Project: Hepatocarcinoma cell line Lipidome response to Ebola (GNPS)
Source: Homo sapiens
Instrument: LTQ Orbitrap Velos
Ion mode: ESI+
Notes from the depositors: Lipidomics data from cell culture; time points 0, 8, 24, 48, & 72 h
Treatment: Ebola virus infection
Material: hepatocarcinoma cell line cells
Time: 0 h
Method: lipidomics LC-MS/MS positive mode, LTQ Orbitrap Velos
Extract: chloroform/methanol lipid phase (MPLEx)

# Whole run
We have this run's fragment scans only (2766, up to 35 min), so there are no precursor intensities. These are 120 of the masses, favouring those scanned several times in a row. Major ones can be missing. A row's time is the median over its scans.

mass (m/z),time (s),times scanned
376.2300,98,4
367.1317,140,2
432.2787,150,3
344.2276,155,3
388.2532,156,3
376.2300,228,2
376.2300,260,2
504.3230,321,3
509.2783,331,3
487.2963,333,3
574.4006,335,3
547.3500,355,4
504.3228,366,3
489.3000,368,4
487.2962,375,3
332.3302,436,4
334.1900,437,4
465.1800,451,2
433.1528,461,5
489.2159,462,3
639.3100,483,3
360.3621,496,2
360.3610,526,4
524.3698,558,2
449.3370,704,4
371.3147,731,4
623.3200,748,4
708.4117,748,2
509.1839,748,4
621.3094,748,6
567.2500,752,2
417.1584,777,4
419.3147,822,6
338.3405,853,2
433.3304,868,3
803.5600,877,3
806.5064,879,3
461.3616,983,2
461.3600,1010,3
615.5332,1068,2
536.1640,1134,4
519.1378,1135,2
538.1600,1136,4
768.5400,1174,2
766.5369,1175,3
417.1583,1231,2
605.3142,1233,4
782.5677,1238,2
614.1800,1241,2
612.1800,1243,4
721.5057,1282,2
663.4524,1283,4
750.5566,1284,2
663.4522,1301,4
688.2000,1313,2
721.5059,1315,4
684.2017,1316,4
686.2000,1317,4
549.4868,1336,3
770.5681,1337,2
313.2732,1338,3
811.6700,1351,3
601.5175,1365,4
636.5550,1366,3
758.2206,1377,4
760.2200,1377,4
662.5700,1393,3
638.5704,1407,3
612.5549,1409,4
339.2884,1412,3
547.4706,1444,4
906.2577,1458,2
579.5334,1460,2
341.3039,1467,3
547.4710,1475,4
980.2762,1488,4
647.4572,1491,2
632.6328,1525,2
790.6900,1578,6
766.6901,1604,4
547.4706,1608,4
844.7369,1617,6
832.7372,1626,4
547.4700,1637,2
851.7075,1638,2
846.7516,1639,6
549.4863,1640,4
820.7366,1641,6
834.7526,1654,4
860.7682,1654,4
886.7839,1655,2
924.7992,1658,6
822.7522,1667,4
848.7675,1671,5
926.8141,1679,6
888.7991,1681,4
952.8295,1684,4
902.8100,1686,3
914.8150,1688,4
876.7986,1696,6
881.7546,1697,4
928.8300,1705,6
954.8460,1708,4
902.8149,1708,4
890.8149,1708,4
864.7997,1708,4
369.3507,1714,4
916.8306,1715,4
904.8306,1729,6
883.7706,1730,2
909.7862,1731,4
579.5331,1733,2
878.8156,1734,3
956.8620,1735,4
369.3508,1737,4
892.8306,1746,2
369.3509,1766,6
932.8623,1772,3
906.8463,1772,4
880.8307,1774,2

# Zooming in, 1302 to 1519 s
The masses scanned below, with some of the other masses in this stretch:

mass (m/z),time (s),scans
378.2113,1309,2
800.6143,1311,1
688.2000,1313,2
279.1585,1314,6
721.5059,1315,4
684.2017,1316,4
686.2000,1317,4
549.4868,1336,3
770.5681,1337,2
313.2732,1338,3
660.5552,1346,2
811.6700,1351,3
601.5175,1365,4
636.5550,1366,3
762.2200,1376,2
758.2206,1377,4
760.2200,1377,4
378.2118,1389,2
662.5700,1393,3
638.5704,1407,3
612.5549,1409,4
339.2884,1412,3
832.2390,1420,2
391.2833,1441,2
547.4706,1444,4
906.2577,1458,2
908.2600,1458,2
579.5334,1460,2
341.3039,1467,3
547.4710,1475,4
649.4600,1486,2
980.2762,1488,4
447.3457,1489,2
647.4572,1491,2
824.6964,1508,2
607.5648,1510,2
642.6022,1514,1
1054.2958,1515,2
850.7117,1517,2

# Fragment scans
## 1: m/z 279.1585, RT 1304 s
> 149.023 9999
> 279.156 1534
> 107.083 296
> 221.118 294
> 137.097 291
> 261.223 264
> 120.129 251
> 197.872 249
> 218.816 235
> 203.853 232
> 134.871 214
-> Ion C16H23O4+, likely [M+H]+ of C16H22O4; structure open. Confidence 0.78. Class: Benzene and substituted derivatives. A better scan would help confirm this.
Annotated peaks:
149.023: C8H5O3+
279.156: C16H23O4+ precursor
Chance of each structure for C16H22O4 [M+H]+:
Dibutyl phthalate, CCCCOC(=O)c1ccccc1C(=O)OCCCC: 0.29
Diisobutyl phthalate, CC(C)COC(=O)c1ccccc1C(=O)OCC(C)C: 0.08
Octyl hydrogen phthalate, CCCCCCCCOC(=O)c1ccccc1C(=O)O: 0.05
Butyl isobutyl phthalate, CCCCOC(=O)c1ccccc1C(=O)OCC(C)C: 0.03
something else: 0.55

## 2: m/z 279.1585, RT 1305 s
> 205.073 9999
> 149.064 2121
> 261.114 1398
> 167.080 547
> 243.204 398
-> Ion formula C16H23O4+; adduct and structure open. A better scan would help confirm this. Some main peaks are unassigned, so the spectrum may be mixed.

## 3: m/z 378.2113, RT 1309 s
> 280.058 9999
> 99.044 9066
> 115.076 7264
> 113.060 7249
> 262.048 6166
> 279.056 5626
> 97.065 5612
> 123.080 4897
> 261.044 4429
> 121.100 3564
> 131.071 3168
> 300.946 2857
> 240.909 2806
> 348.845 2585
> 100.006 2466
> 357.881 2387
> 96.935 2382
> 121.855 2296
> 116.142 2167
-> Ion formula probably C17H32NO8+. The call may need more than this one scan.

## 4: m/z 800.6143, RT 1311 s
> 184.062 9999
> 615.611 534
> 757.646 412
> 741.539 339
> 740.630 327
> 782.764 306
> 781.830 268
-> Ion formula probably C45H87NO8P+. Some main peaks are unassigned, so the spectrum may be mixed.

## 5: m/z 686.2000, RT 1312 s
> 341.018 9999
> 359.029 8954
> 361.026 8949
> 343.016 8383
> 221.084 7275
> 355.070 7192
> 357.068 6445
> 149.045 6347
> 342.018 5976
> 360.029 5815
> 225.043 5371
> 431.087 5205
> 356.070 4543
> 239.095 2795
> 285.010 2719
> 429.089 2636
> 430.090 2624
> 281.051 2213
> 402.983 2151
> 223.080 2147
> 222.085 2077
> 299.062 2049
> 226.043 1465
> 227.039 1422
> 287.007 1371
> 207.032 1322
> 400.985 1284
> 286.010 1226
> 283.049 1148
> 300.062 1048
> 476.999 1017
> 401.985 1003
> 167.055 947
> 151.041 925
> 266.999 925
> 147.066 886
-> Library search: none. Formula: undetermined. Low-mass fragments fit 149.045 C5H9O5+, 147.066 C6H11O4+.

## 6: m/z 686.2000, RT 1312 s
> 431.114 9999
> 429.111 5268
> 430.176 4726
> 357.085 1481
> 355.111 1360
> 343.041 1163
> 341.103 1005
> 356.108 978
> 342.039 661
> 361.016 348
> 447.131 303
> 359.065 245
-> Reads as siloxane background ion. A better scan would help confirm this. Confidence 0.93.

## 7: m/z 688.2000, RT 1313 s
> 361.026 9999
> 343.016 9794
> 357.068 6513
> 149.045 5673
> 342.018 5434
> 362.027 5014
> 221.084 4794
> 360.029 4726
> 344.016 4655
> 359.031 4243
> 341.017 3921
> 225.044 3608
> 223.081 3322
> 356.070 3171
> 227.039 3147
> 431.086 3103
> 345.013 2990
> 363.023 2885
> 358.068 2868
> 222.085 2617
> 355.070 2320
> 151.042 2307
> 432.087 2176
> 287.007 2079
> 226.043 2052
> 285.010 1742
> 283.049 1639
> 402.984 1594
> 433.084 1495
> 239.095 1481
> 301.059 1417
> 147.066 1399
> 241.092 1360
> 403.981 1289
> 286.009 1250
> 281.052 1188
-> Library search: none. Formula: undetermined. Low-mass fragments fit 149.045 C5H9O5+.

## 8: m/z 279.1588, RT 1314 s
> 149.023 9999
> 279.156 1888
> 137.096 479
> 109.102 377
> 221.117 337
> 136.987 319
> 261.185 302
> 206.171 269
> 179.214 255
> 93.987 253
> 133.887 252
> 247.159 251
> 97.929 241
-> [M+H]+ of C16H22O4; a weak lead is Dibutyl phthalate, CCCCOC(=O)c1ccccc1C(=O)OCCCC or something close to it. Confidence 0.50. Class: Benzene and substituted derivatives.
Annotated peaks:
137.096: C9H13O+
149.023: C8H5O3+
279.156: C16H23O4+ precursor

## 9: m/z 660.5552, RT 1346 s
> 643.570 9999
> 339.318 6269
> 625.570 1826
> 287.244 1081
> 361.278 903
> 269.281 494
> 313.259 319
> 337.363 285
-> Ion formula C41H74NO5+; adduct and structure open. A better scan would help confirm this. Some main peaks are unassigned, so the spectrum may be mixed.

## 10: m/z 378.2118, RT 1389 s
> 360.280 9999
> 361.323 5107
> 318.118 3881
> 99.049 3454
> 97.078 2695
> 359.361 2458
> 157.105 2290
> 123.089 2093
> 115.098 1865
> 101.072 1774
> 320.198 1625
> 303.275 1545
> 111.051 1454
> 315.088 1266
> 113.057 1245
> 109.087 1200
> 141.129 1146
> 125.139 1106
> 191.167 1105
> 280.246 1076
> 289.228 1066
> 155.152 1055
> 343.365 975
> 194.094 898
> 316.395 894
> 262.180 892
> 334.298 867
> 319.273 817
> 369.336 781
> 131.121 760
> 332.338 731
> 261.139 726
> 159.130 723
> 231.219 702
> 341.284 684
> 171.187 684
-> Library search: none. Formula: undetermined. Low-mass fragments fit 115.098 C4H11N4+.

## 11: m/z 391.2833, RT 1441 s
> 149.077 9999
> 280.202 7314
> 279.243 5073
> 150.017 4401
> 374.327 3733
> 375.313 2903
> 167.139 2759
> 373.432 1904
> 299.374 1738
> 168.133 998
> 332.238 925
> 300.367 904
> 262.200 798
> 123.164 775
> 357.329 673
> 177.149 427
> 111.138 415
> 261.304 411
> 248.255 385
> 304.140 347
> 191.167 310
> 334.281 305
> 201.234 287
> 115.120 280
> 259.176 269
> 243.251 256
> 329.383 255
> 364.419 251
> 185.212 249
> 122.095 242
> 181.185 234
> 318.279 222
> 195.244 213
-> Ion formula C24H39O4+; adduct and structure open. A better scan would help confirm this. Some main peaks are unassigned, so the spectrum may be mixed.

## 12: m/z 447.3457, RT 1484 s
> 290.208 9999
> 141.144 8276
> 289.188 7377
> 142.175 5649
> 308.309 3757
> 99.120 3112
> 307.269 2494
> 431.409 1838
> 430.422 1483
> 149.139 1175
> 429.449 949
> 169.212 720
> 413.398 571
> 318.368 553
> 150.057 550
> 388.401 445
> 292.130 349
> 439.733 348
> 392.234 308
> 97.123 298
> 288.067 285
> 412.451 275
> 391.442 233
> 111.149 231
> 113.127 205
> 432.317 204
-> Ion formula probably C28H47O4+. Some main peaks are unassigned, so the spectrum may be mixed.

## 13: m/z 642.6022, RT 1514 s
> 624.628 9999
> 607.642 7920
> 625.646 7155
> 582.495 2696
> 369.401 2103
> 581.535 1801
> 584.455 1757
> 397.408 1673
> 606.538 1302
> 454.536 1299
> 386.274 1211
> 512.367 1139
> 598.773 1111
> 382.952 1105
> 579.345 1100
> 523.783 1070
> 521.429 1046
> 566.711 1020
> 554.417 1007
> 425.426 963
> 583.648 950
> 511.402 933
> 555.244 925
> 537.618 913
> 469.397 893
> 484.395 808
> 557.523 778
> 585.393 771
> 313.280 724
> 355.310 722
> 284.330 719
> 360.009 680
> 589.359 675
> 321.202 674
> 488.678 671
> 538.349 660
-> Ion formula probably C39H80NO5+.

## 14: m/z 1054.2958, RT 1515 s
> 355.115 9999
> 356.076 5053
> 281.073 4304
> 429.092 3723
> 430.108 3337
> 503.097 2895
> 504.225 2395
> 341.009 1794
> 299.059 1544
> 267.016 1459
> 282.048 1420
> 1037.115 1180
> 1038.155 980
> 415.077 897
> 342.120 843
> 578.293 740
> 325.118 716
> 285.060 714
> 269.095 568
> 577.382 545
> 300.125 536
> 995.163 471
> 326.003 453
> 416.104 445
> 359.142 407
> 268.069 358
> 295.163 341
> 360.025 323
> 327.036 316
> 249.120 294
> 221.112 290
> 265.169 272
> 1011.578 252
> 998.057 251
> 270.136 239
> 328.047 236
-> Reads as siloxane background ion. A better scan would help confirm this. Confidence 0.93.

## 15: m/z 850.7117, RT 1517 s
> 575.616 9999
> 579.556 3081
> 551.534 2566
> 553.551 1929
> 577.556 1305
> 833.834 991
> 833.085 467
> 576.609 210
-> Ion formula probably C51H96NO8+. A better scan would help confirm this.

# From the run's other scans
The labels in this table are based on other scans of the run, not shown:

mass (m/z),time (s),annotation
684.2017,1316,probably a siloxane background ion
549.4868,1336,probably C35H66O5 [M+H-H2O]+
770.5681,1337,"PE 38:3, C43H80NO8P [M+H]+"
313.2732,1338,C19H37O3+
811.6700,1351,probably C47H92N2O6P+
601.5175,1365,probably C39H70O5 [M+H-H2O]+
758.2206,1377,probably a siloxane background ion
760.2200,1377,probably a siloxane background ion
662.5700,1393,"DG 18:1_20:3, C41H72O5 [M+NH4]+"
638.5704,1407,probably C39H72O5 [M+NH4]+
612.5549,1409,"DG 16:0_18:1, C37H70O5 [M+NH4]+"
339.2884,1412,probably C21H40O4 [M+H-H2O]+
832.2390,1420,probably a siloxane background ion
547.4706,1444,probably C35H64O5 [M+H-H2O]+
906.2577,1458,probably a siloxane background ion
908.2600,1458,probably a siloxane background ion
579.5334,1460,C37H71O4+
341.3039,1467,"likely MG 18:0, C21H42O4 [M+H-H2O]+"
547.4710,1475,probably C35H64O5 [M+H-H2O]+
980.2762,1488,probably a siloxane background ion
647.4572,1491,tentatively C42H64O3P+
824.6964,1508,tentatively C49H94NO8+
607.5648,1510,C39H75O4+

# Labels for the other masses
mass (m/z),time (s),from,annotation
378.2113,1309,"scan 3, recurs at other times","tentatively C17H32NO8+ (perhaps background, or a peak's tail)"
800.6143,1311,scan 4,tentatively C45H87NO8P+ (the spectrum may be mixed)
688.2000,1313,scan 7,not assigned
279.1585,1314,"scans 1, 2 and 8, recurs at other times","tentatively Dibutyl phthalate or an isomer, C16H22O4 [M+H]+, usually a lab contaminant (perhaps background, or a peak's tail)"
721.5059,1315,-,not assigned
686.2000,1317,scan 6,probably a siloxane background ion
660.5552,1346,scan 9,probably C41H74NO5+ (the spectrum may be mixed)
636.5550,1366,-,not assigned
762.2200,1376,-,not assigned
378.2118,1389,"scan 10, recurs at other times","not assigned (perhaps background, or a peak's tail)"
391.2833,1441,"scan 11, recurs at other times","probably C24H39O4+ (the spectrum may be mixed) (perhaps background, or a peak's tail)"
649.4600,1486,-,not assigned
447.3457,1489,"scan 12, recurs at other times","tentatively C28H47O4+ (the spectrum may be mixed) (perhaps background, or a peak's tail)"
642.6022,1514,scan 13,tentatively C39H80NO5+
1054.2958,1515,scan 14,probably a siloxane background ion
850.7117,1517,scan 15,tentatively C51H96NO8+